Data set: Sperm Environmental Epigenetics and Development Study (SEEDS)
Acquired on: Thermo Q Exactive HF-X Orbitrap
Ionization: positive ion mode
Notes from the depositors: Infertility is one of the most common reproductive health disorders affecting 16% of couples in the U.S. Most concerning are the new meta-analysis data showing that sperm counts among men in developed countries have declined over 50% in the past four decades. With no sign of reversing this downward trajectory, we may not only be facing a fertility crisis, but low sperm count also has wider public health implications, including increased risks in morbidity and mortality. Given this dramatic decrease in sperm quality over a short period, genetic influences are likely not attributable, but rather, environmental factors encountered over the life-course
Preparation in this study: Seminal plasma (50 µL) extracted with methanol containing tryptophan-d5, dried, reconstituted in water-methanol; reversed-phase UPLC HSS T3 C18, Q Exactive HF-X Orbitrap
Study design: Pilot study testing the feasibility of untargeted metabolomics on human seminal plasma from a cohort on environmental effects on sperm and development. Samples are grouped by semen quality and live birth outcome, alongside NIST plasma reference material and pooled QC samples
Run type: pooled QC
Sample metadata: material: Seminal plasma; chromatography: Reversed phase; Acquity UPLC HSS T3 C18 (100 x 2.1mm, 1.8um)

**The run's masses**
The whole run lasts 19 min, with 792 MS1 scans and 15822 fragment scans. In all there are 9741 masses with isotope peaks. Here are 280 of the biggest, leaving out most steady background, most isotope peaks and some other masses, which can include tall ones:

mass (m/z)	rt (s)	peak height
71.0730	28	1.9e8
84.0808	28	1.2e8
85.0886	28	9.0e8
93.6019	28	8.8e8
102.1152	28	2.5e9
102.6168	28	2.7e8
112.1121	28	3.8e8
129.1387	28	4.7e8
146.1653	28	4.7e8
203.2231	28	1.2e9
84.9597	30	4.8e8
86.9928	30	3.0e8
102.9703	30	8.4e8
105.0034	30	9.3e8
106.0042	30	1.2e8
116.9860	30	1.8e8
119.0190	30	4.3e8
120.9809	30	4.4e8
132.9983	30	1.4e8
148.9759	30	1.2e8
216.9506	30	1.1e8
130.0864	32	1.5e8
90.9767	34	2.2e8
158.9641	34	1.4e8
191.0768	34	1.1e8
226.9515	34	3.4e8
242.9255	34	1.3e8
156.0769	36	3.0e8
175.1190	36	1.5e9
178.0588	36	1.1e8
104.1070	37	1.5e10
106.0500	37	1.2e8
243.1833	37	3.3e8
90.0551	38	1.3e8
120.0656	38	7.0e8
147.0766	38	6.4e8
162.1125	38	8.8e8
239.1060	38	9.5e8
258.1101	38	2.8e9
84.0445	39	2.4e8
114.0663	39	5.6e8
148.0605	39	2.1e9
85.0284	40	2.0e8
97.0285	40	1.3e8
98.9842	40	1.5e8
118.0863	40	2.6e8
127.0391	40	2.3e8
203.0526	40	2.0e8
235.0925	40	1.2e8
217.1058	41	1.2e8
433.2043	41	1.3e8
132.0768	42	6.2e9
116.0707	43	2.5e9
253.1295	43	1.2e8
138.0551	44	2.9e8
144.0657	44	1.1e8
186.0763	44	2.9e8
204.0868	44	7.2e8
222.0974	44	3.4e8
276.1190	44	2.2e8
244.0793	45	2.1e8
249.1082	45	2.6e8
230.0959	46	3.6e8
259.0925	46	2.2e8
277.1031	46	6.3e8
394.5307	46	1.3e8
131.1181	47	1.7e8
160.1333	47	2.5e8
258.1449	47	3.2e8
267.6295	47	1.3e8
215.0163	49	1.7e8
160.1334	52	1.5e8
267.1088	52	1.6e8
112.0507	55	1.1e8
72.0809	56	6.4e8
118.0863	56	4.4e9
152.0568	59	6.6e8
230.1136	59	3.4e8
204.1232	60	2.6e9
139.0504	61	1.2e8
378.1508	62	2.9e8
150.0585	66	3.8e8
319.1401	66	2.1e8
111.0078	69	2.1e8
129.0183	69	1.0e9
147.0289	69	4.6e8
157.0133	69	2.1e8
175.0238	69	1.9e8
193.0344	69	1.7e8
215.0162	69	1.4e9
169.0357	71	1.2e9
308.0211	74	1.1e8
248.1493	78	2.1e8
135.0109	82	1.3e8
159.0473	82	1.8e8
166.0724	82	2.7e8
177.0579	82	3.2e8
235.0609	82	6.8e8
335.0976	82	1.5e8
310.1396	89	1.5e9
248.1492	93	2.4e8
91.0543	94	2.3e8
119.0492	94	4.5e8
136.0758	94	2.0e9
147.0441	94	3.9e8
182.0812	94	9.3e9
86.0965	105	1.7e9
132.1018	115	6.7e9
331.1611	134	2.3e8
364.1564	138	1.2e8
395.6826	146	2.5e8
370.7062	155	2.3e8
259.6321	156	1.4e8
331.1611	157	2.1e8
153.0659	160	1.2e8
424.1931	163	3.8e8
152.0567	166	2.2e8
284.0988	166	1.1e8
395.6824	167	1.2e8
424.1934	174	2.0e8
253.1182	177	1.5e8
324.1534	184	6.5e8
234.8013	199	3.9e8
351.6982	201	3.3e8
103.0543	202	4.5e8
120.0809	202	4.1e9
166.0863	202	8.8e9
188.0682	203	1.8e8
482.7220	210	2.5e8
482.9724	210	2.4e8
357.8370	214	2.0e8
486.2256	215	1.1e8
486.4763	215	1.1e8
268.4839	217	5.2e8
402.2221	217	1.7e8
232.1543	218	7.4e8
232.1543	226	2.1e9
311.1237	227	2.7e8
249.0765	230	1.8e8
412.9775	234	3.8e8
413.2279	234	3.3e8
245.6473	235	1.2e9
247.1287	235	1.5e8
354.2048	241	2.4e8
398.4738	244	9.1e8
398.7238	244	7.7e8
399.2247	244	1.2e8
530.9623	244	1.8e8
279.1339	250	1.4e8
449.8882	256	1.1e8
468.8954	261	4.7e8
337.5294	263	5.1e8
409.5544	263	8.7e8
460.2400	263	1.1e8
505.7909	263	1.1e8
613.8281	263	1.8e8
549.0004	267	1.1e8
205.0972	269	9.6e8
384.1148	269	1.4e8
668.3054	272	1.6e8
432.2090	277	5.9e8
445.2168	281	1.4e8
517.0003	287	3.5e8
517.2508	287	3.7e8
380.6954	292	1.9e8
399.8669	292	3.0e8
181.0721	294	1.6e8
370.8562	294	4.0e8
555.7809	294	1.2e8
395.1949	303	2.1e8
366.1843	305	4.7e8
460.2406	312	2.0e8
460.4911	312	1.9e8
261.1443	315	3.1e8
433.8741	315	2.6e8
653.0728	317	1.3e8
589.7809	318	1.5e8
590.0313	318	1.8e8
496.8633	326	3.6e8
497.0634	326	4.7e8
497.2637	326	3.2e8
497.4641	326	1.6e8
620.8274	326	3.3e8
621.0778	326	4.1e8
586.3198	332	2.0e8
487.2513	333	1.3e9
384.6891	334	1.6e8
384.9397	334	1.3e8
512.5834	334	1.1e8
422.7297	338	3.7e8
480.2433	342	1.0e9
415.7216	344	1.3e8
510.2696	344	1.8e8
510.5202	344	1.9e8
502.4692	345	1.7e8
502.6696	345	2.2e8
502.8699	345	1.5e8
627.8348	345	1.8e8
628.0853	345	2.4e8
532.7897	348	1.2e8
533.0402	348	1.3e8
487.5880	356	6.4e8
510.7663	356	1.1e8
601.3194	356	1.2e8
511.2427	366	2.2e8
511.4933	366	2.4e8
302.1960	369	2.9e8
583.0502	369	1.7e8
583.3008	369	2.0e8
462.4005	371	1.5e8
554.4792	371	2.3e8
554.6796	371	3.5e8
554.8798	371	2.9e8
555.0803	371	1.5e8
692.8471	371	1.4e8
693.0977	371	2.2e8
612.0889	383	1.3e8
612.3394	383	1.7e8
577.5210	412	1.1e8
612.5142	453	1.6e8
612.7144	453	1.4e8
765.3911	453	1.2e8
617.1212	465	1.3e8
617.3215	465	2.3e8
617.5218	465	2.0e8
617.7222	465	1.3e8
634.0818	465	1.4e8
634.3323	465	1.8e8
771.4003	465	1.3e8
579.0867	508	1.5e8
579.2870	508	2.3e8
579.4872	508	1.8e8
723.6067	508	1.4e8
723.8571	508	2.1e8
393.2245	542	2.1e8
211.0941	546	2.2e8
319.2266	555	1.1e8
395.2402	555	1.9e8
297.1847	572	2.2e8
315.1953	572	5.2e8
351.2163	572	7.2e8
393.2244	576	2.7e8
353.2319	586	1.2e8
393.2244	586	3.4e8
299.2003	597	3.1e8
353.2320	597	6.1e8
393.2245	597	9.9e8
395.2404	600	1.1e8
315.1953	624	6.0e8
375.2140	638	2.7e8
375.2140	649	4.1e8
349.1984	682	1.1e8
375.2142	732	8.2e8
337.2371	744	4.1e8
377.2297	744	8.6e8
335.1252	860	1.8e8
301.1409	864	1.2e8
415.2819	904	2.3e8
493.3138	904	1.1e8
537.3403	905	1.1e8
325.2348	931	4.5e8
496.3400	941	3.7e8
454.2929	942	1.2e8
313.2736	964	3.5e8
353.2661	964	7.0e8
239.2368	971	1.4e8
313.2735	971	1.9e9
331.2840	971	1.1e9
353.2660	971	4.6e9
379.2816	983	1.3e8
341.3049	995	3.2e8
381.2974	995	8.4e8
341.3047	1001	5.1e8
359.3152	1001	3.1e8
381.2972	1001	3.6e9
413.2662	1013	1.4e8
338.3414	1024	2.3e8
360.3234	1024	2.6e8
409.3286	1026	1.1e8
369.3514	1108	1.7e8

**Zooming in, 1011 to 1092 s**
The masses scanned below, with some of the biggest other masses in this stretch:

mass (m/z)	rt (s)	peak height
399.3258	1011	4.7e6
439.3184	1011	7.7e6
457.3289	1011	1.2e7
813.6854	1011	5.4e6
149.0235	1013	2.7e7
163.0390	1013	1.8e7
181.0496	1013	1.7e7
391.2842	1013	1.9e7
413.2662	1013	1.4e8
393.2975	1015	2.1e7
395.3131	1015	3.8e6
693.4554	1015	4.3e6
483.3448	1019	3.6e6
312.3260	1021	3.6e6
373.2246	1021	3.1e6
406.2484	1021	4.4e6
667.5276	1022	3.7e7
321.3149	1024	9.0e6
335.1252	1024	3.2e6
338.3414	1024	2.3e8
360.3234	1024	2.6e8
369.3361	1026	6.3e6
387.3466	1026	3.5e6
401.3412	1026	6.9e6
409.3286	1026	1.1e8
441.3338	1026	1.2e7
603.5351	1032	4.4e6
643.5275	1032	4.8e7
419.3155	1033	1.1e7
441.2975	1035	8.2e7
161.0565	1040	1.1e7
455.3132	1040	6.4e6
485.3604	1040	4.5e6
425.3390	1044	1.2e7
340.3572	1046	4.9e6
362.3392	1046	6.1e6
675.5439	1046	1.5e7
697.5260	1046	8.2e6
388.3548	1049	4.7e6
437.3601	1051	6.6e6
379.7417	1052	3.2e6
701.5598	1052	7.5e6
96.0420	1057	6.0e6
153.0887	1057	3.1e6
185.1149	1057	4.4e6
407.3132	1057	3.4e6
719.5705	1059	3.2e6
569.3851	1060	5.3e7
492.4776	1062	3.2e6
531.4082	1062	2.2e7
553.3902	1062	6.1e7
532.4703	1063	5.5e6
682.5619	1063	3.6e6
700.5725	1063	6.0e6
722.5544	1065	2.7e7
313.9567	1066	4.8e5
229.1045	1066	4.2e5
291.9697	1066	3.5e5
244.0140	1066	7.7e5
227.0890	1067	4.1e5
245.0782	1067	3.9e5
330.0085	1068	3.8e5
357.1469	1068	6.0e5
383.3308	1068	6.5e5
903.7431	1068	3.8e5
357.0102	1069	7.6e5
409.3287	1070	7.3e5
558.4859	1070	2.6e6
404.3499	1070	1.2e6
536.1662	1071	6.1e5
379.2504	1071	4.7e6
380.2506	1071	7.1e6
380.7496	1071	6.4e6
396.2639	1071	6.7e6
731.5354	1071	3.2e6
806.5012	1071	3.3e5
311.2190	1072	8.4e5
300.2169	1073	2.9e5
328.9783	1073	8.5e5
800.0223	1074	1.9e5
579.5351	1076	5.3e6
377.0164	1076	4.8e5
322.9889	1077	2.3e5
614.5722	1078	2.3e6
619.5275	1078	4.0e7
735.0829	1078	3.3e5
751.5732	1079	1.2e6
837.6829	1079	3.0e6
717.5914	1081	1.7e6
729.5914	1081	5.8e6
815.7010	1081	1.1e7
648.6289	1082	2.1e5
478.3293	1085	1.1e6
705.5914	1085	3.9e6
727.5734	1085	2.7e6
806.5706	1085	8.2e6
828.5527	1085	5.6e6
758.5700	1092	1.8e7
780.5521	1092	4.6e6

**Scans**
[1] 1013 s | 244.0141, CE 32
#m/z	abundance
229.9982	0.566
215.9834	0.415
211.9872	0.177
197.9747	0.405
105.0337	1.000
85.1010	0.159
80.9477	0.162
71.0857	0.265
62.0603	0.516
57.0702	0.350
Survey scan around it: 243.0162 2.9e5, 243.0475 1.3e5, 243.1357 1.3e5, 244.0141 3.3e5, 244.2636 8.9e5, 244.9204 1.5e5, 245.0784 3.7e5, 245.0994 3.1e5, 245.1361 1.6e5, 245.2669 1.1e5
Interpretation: Precursor loses C2H4 to 215.9834. By mass alone: 62.0603 C2H8NO+. The spectrum may be mixed.

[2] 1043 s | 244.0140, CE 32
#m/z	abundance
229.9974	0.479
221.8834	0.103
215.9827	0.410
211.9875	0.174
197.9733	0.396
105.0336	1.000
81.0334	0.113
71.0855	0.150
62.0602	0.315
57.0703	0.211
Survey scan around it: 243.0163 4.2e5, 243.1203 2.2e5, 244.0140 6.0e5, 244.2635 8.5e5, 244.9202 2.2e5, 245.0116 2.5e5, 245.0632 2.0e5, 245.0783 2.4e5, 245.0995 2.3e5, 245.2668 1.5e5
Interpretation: Precursor loses C2H4 to 215.9827, C2H6O to 197.9733. By mass alone: 62.0602 C2H8NO+. The spectrum may be mixed.

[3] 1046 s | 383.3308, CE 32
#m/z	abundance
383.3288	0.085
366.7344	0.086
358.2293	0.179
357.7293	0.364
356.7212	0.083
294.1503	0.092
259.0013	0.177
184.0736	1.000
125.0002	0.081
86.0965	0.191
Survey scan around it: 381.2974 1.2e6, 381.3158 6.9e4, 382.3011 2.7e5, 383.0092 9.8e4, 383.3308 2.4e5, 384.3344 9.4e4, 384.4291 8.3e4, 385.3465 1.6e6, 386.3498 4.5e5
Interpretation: By mass alone: 86.0965 C5H12N+.

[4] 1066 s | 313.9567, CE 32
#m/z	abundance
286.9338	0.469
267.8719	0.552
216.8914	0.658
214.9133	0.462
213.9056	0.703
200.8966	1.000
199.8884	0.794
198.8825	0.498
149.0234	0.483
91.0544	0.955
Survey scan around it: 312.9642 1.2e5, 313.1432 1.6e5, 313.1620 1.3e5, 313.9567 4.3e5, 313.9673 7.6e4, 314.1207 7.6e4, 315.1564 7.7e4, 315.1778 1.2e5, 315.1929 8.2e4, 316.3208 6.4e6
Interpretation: Likely inorganic or metal-containing ion. Estimated probability 0.80.

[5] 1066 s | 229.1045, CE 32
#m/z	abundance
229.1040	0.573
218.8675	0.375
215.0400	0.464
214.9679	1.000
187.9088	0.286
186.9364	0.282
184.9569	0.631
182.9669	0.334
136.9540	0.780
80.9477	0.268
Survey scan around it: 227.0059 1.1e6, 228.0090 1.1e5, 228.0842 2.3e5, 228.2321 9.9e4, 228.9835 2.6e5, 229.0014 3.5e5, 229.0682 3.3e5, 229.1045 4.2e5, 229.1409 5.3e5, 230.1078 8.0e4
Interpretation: Likely inorganic or metal-containing ion. Estimated probability 0.80. The spectrum may be mixed.

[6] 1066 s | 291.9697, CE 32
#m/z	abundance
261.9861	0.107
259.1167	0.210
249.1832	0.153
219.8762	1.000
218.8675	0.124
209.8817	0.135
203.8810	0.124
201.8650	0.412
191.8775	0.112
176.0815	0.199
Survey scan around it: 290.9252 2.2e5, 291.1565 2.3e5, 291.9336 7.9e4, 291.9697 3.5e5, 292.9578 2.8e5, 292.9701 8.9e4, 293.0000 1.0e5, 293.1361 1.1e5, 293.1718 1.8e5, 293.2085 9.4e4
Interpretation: Likely inorganic or metal-containing ion. Estimated probability 0.80.

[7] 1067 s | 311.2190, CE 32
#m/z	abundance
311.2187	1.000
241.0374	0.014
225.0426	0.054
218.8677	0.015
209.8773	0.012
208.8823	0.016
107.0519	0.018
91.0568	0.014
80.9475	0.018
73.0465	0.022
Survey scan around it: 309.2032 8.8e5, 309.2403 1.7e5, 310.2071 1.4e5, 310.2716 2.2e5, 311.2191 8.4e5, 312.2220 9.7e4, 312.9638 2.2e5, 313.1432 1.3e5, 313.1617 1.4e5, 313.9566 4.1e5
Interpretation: Probably not a sample metabolite as such: magnesium adduct ion, MgC18H32ONa+. Estimated probability 0.97.

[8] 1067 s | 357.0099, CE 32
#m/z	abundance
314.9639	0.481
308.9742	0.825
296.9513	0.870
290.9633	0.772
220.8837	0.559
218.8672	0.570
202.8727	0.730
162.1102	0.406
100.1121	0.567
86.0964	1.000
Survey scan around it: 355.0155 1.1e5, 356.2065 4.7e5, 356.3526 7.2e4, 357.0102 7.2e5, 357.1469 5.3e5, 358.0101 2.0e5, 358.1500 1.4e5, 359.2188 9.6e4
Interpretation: Likely inorganic or metal-containing ion. Estimated probability 0.80.

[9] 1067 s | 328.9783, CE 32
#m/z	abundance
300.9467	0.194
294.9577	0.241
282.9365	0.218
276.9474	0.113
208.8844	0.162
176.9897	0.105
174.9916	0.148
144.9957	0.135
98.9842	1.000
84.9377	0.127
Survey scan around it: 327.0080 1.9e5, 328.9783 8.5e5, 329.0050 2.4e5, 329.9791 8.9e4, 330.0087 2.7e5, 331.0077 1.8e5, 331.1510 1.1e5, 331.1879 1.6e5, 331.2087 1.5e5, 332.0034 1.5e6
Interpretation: Likely inorganic or metal-containing ion. Estimated probability 0.80.

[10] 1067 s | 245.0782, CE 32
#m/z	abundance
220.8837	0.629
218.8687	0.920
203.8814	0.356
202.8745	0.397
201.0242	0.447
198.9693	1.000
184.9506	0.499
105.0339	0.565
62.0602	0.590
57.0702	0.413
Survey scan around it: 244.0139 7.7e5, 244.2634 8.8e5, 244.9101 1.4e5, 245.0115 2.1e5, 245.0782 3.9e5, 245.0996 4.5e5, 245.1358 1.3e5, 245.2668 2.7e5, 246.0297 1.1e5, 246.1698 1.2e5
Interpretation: By mass alone: 62.0602 C2H8NO+, 57.0702 C4H9+. The spectrum may be mixed.

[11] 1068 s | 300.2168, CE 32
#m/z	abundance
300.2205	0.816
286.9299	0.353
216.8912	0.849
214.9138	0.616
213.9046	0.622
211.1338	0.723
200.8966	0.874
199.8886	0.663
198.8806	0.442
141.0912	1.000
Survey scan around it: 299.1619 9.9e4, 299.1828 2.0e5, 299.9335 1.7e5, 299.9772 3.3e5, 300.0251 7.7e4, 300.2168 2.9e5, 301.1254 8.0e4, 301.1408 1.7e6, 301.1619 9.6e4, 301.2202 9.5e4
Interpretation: By mass alone: 141.0912 C8H13O2+. The spectrum may be mixed.

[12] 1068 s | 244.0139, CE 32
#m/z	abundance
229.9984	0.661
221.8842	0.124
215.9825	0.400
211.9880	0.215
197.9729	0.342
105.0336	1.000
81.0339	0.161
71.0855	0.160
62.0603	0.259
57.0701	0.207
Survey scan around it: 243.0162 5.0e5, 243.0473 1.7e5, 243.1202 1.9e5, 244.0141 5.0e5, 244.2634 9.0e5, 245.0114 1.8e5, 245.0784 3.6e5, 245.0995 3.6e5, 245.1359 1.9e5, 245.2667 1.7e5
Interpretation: Precursor loses C2H4 to 215.9825, C2H6O to 197.9729. By mass alone: 81.0339 C5H5O+, 62.0603 C2H8NO+. The spectrum may be mixed.

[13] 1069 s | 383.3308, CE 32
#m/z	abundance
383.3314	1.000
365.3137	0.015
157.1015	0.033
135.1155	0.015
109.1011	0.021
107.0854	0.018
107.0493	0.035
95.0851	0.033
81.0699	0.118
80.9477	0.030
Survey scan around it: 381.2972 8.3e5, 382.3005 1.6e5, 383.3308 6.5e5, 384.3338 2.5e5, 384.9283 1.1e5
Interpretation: Ion C27H43O+, likely [M+H]+ of C27H42O; structure open. Estimated probability 0.77. Likely class: Steroids and steroid derivatives.
Peaks: 81.0699 C6H9+ | 95.0851 C7H11+ | 107.0493 C7H7O+ | 107.0854 C8H11+ | 109.1011 C8H13+ | 157.1015 C12H13+ | 383.3314 C27H43O+ (precursor)
Candidates for C27H42O [M+H]+, with the chance of each: 0.26 3,5-cholestadien-7-one, CC(C)CCCC(C)C1CCC2C3C(=O)C=C4C=CCCC4(C)C3CCC12C | 0.15 CC(C)CCCC(C)C1CCC2C3=CC=C4CC(=O)CCC4(C)C3CCC21C | 0.59 not listed

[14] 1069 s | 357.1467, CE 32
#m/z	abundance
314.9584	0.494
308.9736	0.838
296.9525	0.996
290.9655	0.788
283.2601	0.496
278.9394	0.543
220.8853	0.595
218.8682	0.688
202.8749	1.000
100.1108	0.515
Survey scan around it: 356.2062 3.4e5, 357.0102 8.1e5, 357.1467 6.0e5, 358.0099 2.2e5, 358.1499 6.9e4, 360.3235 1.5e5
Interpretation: No annotation. The spectrum may be mixed.

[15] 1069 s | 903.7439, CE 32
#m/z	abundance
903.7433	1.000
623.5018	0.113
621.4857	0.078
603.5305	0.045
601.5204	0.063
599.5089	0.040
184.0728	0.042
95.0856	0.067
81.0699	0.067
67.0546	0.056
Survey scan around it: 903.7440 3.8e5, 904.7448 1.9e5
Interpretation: By mass alone: 95.0856 C7H11+, 81.0699 C6H9+, 67.0546 C5H7+.

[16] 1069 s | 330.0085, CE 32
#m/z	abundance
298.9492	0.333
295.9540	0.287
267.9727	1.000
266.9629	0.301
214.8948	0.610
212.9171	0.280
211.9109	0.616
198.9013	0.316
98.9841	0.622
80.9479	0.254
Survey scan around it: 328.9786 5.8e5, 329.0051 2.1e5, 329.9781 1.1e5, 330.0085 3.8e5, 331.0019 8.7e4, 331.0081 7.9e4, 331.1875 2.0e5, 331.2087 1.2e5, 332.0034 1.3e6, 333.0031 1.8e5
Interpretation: Likely inorganic or metal-containing ion. Estimated probability 0.80.

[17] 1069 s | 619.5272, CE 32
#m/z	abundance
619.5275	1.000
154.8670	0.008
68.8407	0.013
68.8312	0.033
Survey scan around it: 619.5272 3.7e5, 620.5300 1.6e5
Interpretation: Ion formula C37H72NaO5+; adduct and structure open. This scan alone may not settle the call.

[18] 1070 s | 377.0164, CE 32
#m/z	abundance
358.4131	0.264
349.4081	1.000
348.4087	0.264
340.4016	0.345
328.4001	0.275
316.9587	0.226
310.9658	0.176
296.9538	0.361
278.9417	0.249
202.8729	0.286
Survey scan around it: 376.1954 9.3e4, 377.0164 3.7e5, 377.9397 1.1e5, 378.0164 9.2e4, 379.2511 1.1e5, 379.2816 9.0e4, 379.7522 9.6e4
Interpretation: Likely inorganic or metal-containing ion. This scan alone may not settle the call. Estimated probability 0.78.

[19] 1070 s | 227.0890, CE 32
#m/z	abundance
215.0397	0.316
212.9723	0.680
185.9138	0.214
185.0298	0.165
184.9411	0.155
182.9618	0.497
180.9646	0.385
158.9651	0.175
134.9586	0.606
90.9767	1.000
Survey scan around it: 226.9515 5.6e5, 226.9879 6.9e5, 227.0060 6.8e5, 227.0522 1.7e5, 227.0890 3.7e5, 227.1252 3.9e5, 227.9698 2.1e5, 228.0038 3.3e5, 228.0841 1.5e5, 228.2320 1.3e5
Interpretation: Likely inorganic or metal-containing ion. Estimated probability 0.80. The spectrum may be mixed.

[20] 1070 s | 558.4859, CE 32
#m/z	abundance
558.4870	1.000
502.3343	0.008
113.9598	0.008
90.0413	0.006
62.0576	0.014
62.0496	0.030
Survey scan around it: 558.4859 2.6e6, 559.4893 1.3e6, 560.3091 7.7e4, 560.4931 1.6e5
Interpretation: Ion formula C34H65NNaO3+; adduct and structure open. Another ion of the same compound would help confirm this.

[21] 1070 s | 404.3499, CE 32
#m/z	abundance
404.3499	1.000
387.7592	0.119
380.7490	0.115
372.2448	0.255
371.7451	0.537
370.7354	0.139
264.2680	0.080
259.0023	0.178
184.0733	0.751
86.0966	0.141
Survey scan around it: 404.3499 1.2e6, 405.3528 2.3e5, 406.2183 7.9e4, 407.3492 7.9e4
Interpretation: By mass alone: 86.0966 C5H12N+.

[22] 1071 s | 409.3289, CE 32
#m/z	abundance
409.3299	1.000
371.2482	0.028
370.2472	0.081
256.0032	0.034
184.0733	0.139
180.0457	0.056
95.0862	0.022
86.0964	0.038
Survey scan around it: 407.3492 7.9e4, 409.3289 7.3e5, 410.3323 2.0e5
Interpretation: By mass alone: 95.0862 C7H11+, 86.0964 C5H12N+.

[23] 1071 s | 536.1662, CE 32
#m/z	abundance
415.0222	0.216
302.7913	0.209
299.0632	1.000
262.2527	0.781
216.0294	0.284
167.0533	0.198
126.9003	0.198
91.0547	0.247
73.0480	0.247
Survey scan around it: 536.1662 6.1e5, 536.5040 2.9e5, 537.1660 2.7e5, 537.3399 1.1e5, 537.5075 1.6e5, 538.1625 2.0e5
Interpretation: Likely siloxane background ion. This scan alone may not settle the call. Estimated probability 0.93.

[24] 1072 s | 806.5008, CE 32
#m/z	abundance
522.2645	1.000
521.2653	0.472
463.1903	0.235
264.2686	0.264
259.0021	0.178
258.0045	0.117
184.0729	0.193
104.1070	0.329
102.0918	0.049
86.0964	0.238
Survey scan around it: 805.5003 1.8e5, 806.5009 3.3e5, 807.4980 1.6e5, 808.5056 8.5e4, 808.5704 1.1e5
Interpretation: By mass alone: 104.1070 C5H14NO+, 86.0964 C5H12N+. Commonly read as 104.1070 (choline), though other structures fit.

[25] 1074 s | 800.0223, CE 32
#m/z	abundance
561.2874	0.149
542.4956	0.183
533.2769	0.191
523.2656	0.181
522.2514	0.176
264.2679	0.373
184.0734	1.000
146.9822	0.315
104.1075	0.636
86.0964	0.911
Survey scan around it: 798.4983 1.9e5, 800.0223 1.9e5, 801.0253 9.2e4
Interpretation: By mass alone: 104.1075 C5H14NO+, 86.0964 C5H12N+. Commonly read as 104.1075 (choline), though other structures fit.

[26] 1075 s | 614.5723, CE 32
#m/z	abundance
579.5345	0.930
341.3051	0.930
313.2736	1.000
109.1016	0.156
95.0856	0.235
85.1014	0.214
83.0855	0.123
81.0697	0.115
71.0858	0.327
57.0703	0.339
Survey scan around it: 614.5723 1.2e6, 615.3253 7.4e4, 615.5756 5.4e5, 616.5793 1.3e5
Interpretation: [M+NH4]+ of DG 16:0_18:0, C37H72O5 (rule-based lipid annotation).
Peaks: 57.0703 C4H9+ | 71.0858 C5H11+ | 81.0697 C6H9+ | 83.0855 C6H11+ | 85.1014 C6H13+ | 95.0856 C7H11+ | 109.1016 C8H13+ | 313.2736 C19H37O3+ | 341.3051 C21H41O3+ | 579.5345 C37H71O4+ (H2O + NH3 lost)

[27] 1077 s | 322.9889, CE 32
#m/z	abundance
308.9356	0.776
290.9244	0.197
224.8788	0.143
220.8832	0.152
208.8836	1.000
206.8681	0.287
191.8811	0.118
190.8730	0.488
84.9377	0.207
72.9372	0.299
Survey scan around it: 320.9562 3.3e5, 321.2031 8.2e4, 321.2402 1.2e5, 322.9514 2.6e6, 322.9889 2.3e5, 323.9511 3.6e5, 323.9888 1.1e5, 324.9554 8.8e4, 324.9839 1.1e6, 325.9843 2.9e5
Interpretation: Likely inorganic or metal-containing ion. Estimated probability 0.80. The spectrum may be mixed.

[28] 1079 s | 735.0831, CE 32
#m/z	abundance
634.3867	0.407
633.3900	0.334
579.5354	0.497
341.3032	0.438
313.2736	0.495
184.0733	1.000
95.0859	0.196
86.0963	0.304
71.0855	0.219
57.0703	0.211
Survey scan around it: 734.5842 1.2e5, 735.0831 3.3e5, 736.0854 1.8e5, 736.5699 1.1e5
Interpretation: By mass alone: 95.0859 C7H11+, 86.0963 C5H12N+, 71.0855 C5H11+, 57.0703 C4H9+.

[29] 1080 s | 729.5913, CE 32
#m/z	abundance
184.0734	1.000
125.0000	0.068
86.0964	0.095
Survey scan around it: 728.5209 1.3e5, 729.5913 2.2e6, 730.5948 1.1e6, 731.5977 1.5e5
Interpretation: Lipid: SM 36:2;O2 (C41H81N2O6P, [M+H]+).
Peaks: 86.0964 C5H12N+ | 125.0000 C2H6O4P+ | 184.0734 C5H15NO4P+

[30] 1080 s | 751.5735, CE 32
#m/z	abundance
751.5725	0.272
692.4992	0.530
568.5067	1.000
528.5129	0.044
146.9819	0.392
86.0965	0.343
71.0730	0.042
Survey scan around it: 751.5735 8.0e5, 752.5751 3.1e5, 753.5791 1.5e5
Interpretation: Comes out with scan 29, and the two masses fit one molecule, C41H81N2O6P, as [M+H]+ there and [M+Na]+ here. So this ion is probably C41H81N2NaO6P+.
Peaks: 86.0965 C5H12N+ | 146.9819 C2H5NaO4P+ | 568.5067 C36H67NNaO2+ (C5H14NO4P lost) | 692.4992 C38H72NNaO6P+ (C3H9N lost) | 751.5725 C41H81N2NaO6P+ (precursor)

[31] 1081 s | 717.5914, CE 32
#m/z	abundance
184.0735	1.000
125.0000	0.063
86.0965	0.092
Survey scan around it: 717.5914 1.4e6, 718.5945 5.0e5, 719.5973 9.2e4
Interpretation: sphingomyelin; SM 35:1;O2; C40H81N2O6P; [M+H]+.
Peaks: 86.0965 C5H12N+ | 125.0000 C2H6O4P+ | 184.0735 C5H15NO4P+

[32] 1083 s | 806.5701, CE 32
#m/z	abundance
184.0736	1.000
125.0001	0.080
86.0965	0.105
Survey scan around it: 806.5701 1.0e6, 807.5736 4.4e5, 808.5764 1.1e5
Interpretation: Lipid PC 38:6 (C46H80NO8P, [M+H]+); chains and positions are not fixed. Estimated probability 0.98.
Peaks: 86.0965 C5H12N+ | 125.0001 C2H6O4P+ | 184.0736 C5H15NO4P+

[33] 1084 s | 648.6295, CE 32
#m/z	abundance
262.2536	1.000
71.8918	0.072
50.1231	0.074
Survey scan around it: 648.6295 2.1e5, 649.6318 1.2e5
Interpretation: A weak lead: Cer 42:2;O2, C42H81NO3, [M+H]+. This scan alone may not settle the call. Estimated probability 0.57.
Peaks: 262.2536 C18H32N+

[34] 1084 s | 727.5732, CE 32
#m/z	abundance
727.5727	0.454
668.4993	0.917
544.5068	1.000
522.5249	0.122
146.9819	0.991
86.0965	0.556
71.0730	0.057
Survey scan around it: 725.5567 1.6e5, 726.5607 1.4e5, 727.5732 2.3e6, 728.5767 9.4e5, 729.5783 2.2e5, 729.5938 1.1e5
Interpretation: Ion C39H81N2NaO6P+, likely [M+Na]+ of C39H81N2O6P; structure open. Estimated probability 0.91.
Peaks: 86.0965 C5H12N+ | 146.9819 C2H5NaO4P+ | 522.5249 C34H68NO2+ | 544.5068 C34H67NNaO2+ (C5H14NO4P lost) | 668.4993 C36H72NNaO6P+ (C3H9N lost) | 727.5727 C39H81N2NaO6P+ (precursor)

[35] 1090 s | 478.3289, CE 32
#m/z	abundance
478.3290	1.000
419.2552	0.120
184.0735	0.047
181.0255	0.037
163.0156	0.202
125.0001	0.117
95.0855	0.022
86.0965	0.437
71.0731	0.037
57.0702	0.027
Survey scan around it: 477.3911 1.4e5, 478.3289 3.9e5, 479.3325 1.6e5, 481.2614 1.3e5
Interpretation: Probably LPC 16:0, C24H50NO7P, as [M+H-H2O]+. Estimated probability 0.82.
Peaks: 57.0702 C4H9+ | 86.0965 C5H12N+ | 95.0855 C7H11+ | 125.0001 C2H6O4P+ | 163.0156 C5H8O4P+ | 181.0255 C5H10O5P+ | 184.0735 C5H15NO4P+ | 419.2552 C21H40O6P+ (C3H9N lost) | 478.3290 C24H49NO6P+ (precursor)

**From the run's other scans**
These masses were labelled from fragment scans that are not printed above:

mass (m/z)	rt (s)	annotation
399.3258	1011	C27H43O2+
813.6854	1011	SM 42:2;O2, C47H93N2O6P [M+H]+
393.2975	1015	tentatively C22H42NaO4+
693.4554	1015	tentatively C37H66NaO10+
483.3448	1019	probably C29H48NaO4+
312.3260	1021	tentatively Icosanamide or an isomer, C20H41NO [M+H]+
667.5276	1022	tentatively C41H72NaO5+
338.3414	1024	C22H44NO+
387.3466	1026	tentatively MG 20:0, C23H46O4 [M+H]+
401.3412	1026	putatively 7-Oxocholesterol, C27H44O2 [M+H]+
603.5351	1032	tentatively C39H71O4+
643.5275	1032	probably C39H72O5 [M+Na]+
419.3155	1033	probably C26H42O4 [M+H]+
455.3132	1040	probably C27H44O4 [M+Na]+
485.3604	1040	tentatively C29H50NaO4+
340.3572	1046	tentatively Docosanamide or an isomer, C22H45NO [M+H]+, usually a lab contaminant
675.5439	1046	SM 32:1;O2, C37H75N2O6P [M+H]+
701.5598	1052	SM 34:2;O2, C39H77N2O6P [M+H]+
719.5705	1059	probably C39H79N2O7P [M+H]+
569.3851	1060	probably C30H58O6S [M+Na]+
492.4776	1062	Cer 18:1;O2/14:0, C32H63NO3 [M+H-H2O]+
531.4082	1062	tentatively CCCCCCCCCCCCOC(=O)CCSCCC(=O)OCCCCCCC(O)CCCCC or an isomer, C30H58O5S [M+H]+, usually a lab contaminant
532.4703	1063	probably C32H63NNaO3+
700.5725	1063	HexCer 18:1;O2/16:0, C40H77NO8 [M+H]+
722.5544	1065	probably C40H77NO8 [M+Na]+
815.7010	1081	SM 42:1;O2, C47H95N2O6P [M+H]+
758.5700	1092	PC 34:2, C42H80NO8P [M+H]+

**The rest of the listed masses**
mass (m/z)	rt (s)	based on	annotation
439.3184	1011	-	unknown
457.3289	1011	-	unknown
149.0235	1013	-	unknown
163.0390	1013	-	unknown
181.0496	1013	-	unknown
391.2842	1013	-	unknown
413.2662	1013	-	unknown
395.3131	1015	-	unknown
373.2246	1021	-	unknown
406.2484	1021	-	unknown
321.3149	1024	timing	probably [M+H-NH3]+ of the molecule that gives 338.3414 (C22H43NO)
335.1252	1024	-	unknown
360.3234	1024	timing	probably [M+Na]+ of the molecule that gives 338.3414 (C22H43NO)
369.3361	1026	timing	probably [M+H-H2O]+ of the molecule that gives 387.3466 (tentatively MG 20:0)
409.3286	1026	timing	probably [M+Na]+ of the molecule that gives 387.3466 (tentatively MG 20:0)
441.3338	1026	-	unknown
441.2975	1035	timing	probably [M+Na]+ of the molecule that gives 419.3155 (C26H42O4)
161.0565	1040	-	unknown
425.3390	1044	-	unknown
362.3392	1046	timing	probably [M+Na]+ of the molecule that gives 340.3572 (tentatively Docosanamide or an isomer), usually a lab contaminant
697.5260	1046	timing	probably [M+Na]+ of the molecule that gives 675.5439 (SM 32:1;O2)
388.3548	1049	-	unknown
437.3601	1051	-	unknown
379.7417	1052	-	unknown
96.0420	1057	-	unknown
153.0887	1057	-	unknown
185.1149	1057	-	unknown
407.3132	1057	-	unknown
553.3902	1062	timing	probably [M+Na]+ of the molecule that gives 531.4082 (tentatively CCCCCCCCCCCCOC(=O)CCSCCC(=O)OCCCCCCC(O)CCCCC or an isomer), usually a lab contaminant
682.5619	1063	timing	probably [M+H-H2O]+ of the molecule that gives 700.5725 (HexCer 18:1;O2/16:0)
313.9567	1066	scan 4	probably an inorganic or metal-containing ion
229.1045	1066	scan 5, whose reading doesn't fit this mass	unknown
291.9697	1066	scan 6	probably an inorganic or metal-containing ion
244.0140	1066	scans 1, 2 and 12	unknown
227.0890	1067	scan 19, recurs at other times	probably an inorganic or metal-containing ion (perhaps background, or a peak's tail)
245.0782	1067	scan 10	unknown
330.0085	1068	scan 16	probably an inorganic or metal-containing ion
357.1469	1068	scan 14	unknown
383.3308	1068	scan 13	probably C27H42O [M+H]+
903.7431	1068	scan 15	unknown
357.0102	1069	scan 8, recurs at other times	probably an inorganic or metal-containing ion (perhaps background, or a peak's tail)
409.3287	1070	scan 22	unknown
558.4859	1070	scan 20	probably C34H65NNaO3+
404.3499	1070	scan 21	unknown
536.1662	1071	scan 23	probably a siloxane background ion
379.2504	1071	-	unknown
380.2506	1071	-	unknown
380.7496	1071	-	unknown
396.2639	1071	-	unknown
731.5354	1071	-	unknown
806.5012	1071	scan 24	unknown
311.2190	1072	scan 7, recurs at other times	probably a magnesium adduct ion (perhaps background, or a peak's tail)
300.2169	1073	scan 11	unknown
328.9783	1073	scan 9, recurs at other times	probably an inorganic or metal-containing ion (perhaps background, or a peak's tail)
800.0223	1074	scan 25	unknown
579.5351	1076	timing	probably [M+H-H2O]+ of the molecule that gives 614.5722 (DG 16:0_18:0)
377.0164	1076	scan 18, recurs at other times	probably an inorganic or metal-containing ion (perhaps background, or a peak's tail)
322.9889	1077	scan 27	probably an inorganic or metal-containing ion
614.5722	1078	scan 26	DG 16:0_18:0, C37H72O5 [M+NH4]+
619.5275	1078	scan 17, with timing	probably [M+Na]+ of the molecule that gives 614.5722 (DG 16:0_18:0)
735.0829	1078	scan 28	unknown
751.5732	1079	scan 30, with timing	probably [M+Na]+ of the molecule that gives 729.5914 (SM 36:2;O2)
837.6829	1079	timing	probably [M+Na]+ of the molecule that gives 815.7010 (SM 42:1;O2)
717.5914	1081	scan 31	SM 35:1;O2, C40H81N2O6P [M+H]+
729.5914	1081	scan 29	SM 36:2;O2, C41H81N2O6P [M+H]+
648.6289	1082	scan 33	tentatively Cer 42:2;O2, C42H81NO3 [M+H]+
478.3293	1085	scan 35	likely LPC 16:0, C24H50NO7P [M+H-H2O]+
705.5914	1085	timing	probably [M+H]+ of the molecule that gives 727.5734 (C39H81N2O6P)
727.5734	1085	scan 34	probably C39H81N2O6P [M+Na]+
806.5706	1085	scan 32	PC 38:6, C46H80NO8P [M+H]+
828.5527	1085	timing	probably [M+Na]+ of the molecule that gives 806.5706 (PC 38:6)
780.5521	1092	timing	probably [M+Na]+ of the molecule that gives 758.5700 (PC 34:2)

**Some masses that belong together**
- At 1024 s, 3 masses probably come from one molecule, C22H43NO: 338.3414 [M+H]+, 360.3234 [M+Na]+ and 321.3149 [M+H-NH3]+.
- At 1026 s, 3 masses probably come from one molecule, tentatively MG 20:0 (C23H46O4): 387.3466 [M+H]+, 409.3286 [M+Na]+ and 369.3361 [M+H-H2O]+.
- At 1033 s, 2 masses probably come from one molecule, C26H42O4: 419.3155 [M+H]+ and 441.2975 [M+Na]+.
- At 1046 s, 2 masses probably come from one molecule, SM 32:1;O2 (C37H75N2O6P): 675.5439 [M+H]+ and 697.5260 [M+Na]+.
- At 1046 s, 2 masses probably come from one molecule, tentatively Docosanamide or an isomer (C22H45NO), usually a lab contaminant: 340.3572 [M+H]+ and 362.3392 [M+Na]+.
- At 1062 s, 2 masses probably come from one molecule, tentatively CCCCCCCCCCCCOC(=O)CCSCCC(=O)OCCCCCCC(O)CCCCC or an isomer (C30H58O5S), usually a lab contaminant: 531.4082 [M+H]+ and 553.3902 [M+Na]+.
- At 1063 s, 2 masses probably come from one molecule, HexCer 18:1;O2/16:0 (C40H77NO8): 700.5725 [M+H]+ and 682.5619 [M+H-H2O]+.
- At 1078 s, 3 masses probably come from one molecule, DG 16:0_18:0 (C37H72O5): 614.5722 [M+NH4]+, 619.5275 [M+Na]+ and 579.5351 [M+H-H2O]+.
- At 1081 s, 2 masses probably come from one molecule, SM 36:2;O2 (C41H81N2O6P): 729.5914 [M+H]+ and 751.5732 [M+Na]+.
- At 1081 s, 2 masses probably come from one molecule, SM 42:1;O2 (C47H95N2O6P): 815.7010 [M+H]+ and 837.6829 [M+Na]+.
- At 1085 s, 2 masses probably come from one molecule, PC 38:6 (C46H80NO8P): 806.5706 [M+H]+ and 828.5527 [M+Na]+.
- At 1085 s, 2 masses probably come from one molecule, C39H81N2O6P: 727.5734 [M+Na]+ and 705.5914 [M+H]+.
- At 1092 s, 2 masses probably come from one molecule, PC 34:2 (C42H80NO8P): 758.5700 [M+H]+ and 780.5521 [M+Na]+.